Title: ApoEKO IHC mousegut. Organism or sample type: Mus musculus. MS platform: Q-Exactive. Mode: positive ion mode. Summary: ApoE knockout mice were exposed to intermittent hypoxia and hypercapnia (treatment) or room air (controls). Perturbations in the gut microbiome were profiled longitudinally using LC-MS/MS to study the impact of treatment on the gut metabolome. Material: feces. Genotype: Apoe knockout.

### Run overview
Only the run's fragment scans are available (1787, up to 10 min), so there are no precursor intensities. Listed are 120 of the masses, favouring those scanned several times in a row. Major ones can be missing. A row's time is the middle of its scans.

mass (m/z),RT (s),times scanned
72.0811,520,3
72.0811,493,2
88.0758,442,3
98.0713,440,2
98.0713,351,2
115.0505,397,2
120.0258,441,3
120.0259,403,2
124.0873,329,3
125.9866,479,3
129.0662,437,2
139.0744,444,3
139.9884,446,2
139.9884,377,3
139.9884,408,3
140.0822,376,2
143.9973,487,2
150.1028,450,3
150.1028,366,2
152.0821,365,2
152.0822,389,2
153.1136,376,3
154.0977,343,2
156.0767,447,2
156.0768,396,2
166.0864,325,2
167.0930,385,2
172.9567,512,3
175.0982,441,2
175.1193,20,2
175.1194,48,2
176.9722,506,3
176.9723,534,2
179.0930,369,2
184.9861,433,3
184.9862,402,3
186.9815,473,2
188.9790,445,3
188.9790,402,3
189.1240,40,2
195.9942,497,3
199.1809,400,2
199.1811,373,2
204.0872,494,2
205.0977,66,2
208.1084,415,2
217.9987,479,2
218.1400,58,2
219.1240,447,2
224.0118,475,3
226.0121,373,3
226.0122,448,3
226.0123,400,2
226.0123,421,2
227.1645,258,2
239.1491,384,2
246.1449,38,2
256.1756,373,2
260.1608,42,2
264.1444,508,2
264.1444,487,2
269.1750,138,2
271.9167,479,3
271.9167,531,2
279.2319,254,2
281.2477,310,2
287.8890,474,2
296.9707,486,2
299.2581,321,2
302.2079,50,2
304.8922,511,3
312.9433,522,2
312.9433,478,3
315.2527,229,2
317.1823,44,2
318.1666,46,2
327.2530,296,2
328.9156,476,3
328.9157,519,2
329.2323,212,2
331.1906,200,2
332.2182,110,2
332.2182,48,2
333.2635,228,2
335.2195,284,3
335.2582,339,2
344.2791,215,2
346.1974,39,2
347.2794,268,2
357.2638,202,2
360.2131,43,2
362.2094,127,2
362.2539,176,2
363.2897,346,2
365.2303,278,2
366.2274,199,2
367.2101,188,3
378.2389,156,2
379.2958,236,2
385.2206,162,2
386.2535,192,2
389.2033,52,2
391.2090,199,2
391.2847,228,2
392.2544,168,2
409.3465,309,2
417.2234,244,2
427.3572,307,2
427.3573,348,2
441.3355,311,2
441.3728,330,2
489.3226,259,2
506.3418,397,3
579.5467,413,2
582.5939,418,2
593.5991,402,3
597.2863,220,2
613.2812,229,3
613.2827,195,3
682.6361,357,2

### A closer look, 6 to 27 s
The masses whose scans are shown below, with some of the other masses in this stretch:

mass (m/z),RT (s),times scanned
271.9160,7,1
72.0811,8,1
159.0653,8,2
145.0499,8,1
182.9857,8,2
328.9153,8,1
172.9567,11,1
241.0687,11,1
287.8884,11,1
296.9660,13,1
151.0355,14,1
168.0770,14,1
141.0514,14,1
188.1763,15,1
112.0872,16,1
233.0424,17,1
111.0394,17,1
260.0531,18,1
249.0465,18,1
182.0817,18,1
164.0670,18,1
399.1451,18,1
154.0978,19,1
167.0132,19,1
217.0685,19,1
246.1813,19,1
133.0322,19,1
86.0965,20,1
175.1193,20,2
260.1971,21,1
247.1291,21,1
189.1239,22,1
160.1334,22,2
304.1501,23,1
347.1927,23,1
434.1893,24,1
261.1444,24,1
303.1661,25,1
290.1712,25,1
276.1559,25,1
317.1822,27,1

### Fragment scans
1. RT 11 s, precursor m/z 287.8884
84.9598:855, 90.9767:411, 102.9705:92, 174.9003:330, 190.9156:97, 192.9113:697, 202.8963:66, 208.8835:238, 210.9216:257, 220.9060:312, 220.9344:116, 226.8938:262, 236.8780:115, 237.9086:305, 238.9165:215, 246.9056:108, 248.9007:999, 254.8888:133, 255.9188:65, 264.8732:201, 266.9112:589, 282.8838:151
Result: Likely inorganic or metal-containing ion.

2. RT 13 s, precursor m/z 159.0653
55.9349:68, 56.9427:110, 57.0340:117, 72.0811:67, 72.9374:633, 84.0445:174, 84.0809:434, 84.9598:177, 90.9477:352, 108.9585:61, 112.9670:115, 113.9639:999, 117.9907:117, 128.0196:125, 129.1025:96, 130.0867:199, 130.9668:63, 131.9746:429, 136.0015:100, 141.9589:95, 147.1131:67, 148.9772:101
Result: Low-mass fragments fit 84.0445 C4H6NO+, 57.0340 C3H5O+. No confident formula. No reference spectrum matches.

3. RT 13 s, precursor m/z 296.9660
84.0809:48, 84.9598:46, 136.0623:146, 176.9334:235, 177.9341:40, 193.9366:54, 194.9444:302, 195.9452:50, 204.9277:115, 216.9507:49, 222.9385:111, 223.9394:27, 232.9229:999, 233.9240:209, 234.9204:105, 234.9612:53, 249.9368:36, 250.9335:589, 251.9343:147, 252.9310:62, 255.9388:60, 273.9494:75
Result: Likely inorganic or metal-containing ion.

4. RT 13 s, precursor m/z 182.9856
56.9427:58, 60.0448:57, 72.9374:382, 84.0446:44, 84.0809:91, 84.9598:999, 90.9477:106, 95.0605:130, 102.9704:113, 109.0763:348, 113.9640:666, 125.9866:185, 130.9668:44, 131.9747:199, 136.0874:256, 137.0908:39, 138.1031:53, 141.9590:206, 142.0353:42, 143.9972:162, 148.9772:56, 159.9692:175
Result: Likely inorganic or metal-containing ion. This scan alone may not settle the call.

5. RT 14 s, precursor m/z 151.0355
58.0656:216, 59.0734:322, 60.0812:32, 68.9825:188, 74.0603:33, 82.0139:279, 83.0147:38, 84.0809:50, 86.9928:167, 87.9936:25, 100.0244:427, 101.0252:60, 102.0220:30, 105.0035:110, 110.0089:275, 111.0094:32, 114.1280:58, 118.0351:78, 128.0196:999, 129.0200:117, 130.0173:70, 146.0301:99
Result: Reads as magnesium adduct ion (MgC5H7N2O2+).

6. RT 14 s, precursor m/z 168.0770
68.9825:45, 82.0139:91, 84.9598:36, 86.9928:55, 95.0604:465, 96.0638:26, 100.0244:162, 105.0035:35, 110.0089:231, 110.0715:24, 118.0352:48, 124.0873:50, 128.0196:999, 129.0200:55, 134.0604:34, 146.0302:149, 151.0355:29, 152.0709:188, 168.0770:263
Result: The ion is C7H10N3O2+. Much of the strong signal is not assigned to this ion.

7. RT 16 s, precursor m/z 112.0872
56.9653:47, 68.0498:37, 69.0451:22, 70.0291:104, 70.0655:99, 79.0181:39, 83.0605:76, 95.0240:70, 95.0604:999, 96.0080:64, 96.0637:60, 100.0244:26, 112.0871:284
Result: The ion is C5H10N3+. May be an in-source fragment.
Peaks: 70.0655 = C4H8N+ loss of CH2N2; 83.0605 = C4H7N2+ loss of CH3N; 95.0604 = C5H7N2+ loss of NH3; 112.0871 = C5H10N3+ precursor

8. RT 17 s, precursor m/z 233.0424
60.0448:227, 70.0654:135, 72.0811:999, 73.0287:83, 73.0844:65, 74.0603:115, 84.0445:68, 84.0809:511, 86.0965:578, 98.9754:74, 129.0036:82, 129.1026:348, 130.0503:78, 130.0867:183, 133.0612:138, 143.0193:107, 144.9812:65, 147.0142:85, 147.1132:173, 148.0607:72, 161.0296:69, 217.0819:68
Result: Low-mass fragments fit 130.0503 C5H8NO3+, 84.0809 C5H10N+, 84.0445 C4H6NO+, 74.0603 C3H8NO+, 73.0287 C3H5O2+, 72.0811 C4H10N+, 70.0654 C4H8N+, 60.0448 C2H6NO+. No confident formula. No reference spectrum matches.

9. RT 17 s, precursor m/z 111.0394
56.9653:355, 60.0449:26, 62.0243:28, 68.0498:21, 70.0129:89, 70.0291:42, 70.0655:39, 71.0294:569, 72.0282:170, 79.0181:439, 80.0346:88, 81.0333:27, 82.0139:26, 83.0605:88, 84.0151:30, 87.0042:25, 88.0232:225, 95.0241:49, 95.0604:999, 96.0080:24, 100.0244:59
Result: No confident formula. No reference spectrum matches.

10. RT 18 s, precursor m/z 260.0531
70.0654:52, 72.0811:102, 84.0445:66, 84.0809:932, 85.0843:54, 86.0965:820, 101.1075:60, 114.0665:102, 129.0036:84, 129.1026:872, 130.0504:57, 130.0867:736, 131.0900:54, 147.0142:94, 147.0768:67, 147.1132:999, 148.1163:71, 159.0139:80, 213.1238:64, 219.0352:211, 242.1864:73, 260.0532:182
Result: Tentative composition C8H15KNO6+. Another ion of the same compound would help confirm this.
Peaks: 70.0654 = C4H8N+; 72.0811 = C4H10N+; 84.0445 = C4H6NO+; 84.0809 = C5H10N+; 86.0965 = C5H12N+; 130.0504 = C5H8NO3+; 130.0867 = C6H12NO2+; 260.0532 = C8H15KNO6+ precursor

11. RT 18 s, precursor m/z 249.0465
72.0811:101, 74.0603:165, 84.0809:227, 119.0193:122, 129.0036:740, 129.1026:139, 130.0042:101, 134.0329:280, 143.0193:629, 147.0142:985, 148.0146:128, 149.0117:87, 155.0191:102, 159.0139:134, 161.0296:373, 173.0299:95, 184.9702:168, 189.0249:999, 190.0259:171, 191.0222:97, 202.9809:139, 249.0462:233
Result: Precursor loses C2H4O2 to 189.0249. Low-mass fragments fit 74.0603 C3H8NO+. No confident formula. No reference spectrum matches.

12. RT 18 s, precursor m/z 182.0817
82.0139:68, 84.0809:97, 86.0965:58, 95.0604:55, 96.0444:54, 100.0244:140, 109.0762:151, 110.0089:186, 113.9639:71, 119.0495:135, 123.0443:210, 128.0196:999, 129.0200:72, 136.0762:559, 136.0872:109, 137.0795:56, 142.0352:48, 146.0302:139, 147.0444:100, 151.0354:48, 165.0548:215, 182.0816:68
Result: [M+H]+ of C9H11NO3, probably Tyrosine, NC(Cc1ccc(O)cc1)C(=O)O. Much of the strong signal is not assigned to this ion.

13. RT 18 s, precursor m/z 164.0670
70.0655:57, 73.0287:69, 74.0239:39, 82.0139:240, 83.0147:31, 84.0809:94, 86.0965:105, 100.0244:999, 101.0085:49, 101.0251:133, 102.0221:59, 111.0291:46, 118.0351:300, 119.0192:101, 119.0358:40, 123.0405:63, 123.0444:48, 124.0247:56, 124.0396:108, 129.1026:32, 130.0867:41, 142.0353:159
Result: Reads as magnesium adduct ion (MgC6H10N3O+). This scan alone may not settle the call.

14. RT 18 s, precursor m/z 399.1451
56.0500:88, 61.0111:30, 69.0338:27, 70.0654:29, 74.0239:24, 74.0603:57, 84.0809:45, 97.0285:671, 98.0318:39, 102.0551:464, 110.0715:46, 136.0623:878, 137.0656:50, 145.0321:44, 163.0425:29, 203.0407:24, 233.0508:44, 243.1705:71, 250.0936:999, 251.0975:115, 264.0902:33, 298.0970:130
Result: C15H22N6O5S, seen as [M+H]+. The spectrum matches S-adenosyl-L-methionine, C1(C[S+](C)CCC(N)C(=O)[O-])OC(n2cnc3c(N)ncnc32)C(O)C1O (MSI level 2).
Peaks: 56.0500 = C3H6N+; 61.0111 = C2H5S+; 69.0338 = C4H5O+; 74.0239 = C2H4NO2+; 74.0603 = C3H8NO+; 97.0285 = C5H5O2+; 102.0551 = C4H8NO2+; 136.0623 = C5H6N5+ protonated adenine; 145.0321 = C6H9O2S+; 163.0425 = C6H11O3S+; 250.0936 = C10H12N5O3+; 264.0902 = C10H18NO5S+; 298.0970 = C11H16N5O3S+

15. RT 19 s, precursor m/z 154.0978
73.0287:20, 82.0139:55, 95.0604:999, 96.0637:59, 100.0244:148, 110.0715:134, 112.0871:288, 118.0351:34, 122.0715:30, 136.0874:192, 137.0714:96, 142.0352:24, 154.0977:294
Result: [M+H]+ of C7H11N3O, probably N-Acetylhistamine, CC(=O)NCCc1c[nH]cn1.
Ranked candidates for C7H11N3O [M+H]+: N-Acetylhistamine, CC(=O)NCCc1c[nH]cn1, p=72%; other, p=28%
Peaks: 95.0604 = C5H7N2+ loss of C2H5NO; 110.0715 = C5H8N3+ loss of C2H4O; 112.0871 = C5H10N3+ loss of C2H2O; 136.0874 = C7H10N3+ loss of H2O; 137.0714 = C7H9N2O+ loss of NH3; 154.0977 = C7H12N3O+ precursor

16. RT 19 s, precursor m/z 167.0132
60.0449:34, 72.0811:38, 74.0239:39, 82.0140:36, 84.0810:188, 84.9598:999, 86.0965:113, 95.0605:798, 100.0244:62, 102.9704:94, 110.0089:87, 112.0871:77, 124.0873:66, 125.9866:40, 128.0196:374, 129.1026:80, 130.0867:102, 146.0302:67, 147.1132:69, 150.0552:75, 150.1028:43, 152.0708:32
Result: Likely inorganic or metal-containing ion. This scan alone may not settle the call.

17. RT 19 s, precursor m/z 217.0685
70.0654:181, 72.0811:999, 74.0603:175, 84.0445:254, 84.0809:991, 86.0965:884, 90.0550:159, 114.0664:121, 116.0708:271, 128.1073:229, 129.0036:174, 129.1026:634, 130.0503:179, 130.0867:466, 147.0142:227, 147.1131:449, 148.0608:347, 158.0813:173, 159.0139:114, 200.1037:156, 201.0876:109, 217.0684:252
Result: Low-mass fragments fit 148.0608 C5H10NO4+, 114.0664 C4H8N3O+, 84.0445 C4H6NO+, 74.0603 C3H8NO+, 70.0654 C4H8N+. No confident formula. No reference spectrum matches.

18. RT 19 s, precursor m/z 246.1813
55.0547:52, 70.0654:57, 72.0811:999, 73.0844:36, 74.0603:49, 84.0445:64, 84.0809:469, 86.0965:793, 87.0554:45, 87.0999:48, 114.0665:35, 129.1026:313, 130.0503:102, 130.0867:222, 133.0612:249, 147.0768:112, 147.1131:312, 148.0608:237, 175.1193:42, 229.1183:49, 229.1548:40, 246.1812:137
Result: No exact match. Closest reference: Lysyl-Isoleucine, CCC(C)C(NC(=O)C(N)CCCCN)C(=O)O ([M+H]+ 260.1969), shifted by -14.0157 (-CH2). That gives C11H23N3O3 ([M+H]+). The link is tentative.
Peaks: 55.0547 = C4H7+; 70.0654 = C4H8N+; 72.0811 = C4H10N+; 74.0603 = C3H8NO+; 84.0445 = C4H6NO+; 84.0809 = C5H10N+; 86.0965 = C5H12N+; 87.0554 = C3H7N2O+; 129.1026 = C6H13N2O+; 130.0503 = C5H8NO3+; 130.0867 = C6H12NO2+; 133.0612 = C4H9N2O3+; 147.0768 = C5H11N2O3+ loss of C6H13N; 147.1131 = C6H15N2O2+ loss of C5H9NO; 229.1548 = C11H21N2O3+ loss of NH3; 246.1812 = C11H24N3O3+ precursor

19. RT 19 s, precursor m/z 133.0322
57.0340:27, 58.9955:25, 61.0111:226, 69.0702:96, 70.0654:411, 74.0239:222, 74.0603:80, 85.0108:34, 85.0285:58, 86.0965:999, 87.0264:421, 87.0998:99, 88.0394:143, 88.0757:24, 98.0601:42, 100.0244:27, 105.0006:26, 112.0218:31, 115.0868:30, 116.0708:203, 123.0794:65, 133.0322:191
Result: Precursor loses CH2O2 to 87.0264. Low-mass fragments fit 85.0285 C4H5O2+, 69.0702 C5H9+. No confident formula. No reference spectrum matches.

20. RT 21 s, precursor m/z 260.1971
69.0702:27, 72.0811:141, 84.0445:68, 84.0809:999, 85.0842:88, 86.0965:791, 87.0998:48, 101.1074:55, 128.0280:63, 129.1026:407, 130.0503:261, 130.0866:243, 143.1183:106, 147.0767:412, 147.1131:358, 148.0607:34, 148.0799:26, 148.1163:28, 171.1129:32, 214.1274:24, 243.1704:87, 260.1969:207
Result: Likely formula C12H25N3O3 ([M+H]+, ion C12H26N3O3+). Class: Carboxylic acids and derivatives.
Ranked candidates for C12H25N3O3 [M+H]+: Lysyl-Isoleucine, CCC(C)C(NC(=O)C(N)CCCCN)C(=O)O, p=9%; isoleucyl-lysine, CCC(C)C(N)C(=O)NC(CCCCN)C(=O)O, p=5%; H-Lys-Leu-OH, CC(C)CC(NC(=O)C(N)CCCCN)C(=O)O, p=5%; 6-amino-2-(2-aminohexanoylamino)hexanoic acid, CCCCC(N)C(=O)NC(CCCCN)C(=O)O, p=3%; other, p=78%
Peaks: 72.0811 = C4H10N+; 84.0445 = C4H6NO+; 84.0809 = C5H10N+; 86.0965 = C5H12N+; 101.1074 = C5H13N2+; 129.1026 = C6H13N2O+; 130.0503 = C5H8NO3+; 130.0866 = C6H12NO2+; 143.1183 = C7H15N2O+; 147.0767 = C5H11N2O3+; 147.1131 = C6H15N2O2+; 243.1704 = C12H23N2O3+ loss of NH3; 260.1969 = C12H26N3O3+ precursor

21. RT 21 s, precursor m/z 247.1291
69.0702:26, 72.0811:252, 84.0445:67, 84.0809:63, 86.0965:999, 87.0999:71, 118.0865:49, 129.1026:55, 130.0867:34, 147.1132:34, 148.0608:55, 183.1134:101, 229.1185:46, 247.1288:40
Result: Likely formula C10H18N2O5 ([M+H]+, ion C10H19N2O5+). Class: Carboxylic acids and derivatives.
Ranked candidates for C10H18N2O5 [M+H]+: Ile-Asp, CCC(C)C(N)C(=O)NC(CC(=O)O)C(=O)O, p=13%; Leu-Asp, CC(C)CC(N)C(=O)NC(CC(=O)O)C(=O)O, p=11%; Asp-Ile, CCC(C)C(NC(=O)C(N)CC(=O)O)C(=O)O, p=7%; other, p=69%
Peaks: 72.0811 = C4H10N+; 84.0445 = C4H6NO+; 84.0809 = C5H10N+; 86.0965 = C5H12N+; 118.0865 = C5H12NO2+; 129.1026 = C6H13N2O+; 148.0608 = C5H10NO4+ loss of C5H9NO; 183.1134 = C9H15N2O2+ loss of CH2O2 + H2O; 229.1185 = C10H17N2O4+ loss of H2O; 247.1288 = C10H19N2O5+ precursor

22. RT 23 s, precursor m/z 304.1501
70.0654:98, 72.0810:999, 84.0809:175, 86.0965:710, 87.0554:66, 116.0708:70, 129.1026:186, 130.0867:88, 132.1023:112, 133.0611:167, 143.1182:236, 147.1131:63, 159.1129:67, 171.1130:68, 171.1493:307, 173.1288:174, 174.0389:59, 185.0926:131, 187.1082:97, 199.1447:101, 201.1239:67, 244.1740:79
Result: [M+H]+ of C12H21N3O6; a weak lead is Val-Gly-Glu, CC(C)C(N)C(=O)NCC(=O)NC(CCC(=O)O)C(=O)O or something close to it.
Ranked candidates for C12H21N3O6 [M+H]+: Val-Gly-Glu, CC(C)C(N)C(=O)NCC(=O)NC(CCC(=O)O)C(=O)O, p=43%; Gly-Val-Glu, CC(C)C(NC(=O)CN)C(=O)NC(CCC(=O)O)C(=O)O, p=3%; other, p=54%
Peaks: 70.0654 = C4H8N+; 72.0810 = C4H10N+; 84.0809 = C5H10N+; 86.0965 = C5H12N+; 87.0554 = C3H7N2O+; 116.0708 = C5H10NO2+; 129.1026 = C6H13N2O+; 130.0867 = C6H12NO2+; 132.1023 = C6H14NO2+; 133.0611 = C4H9N2O3+; 143.1182 = C7H15N2O+; 147.1131 = C6H15N2O2+; 159.1129 = C7H15N2O2+; 171.1130 = C8H15N2O2+; 171.1493 = C9H19N2O+; 173.1288 = C8H17N2O2+; 185.0926 = C8H13N2O3+; 187.1082 = C8H15N2O3+; 199.1447 = C10H19N2O2+; 201.1239 = C9H17N2O3+

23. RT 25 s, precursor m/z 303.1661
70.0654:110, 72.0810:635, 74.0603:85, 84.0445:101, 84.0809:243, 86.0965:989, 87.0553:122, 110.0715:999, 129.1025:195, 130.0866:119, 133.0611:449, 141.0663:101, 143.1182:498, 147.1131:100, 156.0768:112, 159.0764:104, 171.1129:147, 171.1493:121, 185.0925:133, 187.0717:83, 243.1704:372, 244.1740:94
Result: Likely formula C12H22N4O5 ([M+H]+, ion C12H23N4O5+).
Peaks: 70.0654 = C4H8N+; 72.0810 = C4H10N+; 74.0603 = C3H8NO+; 84.0445 = C4H6NO+; 84.0809 = C5H10N+; 86.0965 = C5H12N+; 87.0553 = C3H7N2O+; 110.0715 = C5H8N3+; 129.1025 = C6H13N2O+; 130.0866 = C6H12NO2+; 133.0611 = C4H9N2O3+; 141.0663 = C6H9N2O2+; 143.1182 = C7H15N2O+; 147.1131 = C6H15N2O2+; 156.0768 = C6H10N3O2+; 159.0764 = C6H11N2O3+; 171.1129 = C8H15N2O2+; 171.1493 = C9H19N2O+; 185.0925 = C8H13N2O3+; 187.0717 = C7H11N2O4+

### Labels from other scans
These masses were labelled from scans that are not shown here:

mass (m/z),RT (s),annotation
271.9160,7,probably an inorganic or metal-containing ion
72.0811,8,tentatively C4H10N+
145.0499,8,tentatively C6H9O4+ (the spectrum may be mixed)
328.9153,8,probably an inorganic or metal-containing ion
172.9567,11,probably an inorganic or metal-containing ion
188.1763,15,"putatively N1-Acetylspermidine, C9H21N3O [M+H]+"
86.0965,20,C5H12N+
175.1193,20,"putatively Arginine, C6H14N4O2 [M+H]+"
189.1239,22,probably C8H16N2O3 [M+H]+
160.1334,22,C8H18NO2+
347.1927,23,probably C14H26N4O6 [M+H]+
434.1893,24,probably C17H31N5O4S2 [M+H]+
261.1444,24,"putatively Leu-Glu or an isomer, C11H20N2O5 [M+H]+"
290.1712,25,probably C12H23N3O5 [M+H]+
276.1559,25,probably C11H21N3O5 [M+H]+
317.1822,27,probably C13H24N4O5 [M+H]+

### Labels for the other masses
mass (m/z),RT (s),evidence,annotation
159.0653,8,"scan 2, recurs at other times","not assigned (perhaps background, or a peak's tail)"
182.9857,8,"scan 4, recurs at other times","probably an inorganic or metal-containing ion (perhaps background, or a peak's tail)"
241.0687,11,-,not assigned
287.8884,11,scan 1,probably an inorganic or metal-containing ion
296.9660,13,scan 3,probably an inorganic or metal-containing ion
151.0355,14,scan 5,probably a magnesium adduct ion
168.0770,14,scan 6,probably C7H10N3O2+ (the spectrum may be mixed)
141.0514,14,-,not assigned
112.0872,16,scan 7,C5H10N3+
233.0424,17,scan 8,not assigned
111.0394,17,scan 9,not assigned
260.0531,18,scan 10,tentatively C8H15KNO6+
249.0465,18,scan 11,not assigned
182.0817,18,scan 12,"likely Tyrosine, C9H11NO3 [M+H]+ (the spectrum may be mixed)"
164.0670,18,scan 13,probably a magnesium adduct ion
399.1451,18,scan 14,"putatively S-adenosyl-L-methionine, C15H22N6O5S [M+H]+"
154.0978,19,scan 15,"likely N-Acetylhistamine, C7H11N3O [M+H]+"
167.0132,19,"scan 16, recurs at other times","probably an inorganic or metal-containing ion (perhaps background, or a peak's tail)"
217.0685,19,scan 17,not assigned
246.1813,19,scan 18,probably C11H23N3O3 [M+H]+
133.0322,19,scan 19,not assigned
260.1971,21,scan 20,probably C12H25N3O3 [M+H]+
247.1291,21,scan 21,probably C10H18N2O5 [M+H]+
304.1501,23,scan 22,"tentatively Val-Gly-Glu or an isomer, C12H21N3O6 [M+H]+"
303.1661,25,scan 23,probably C12H22N4O5 [M+H]+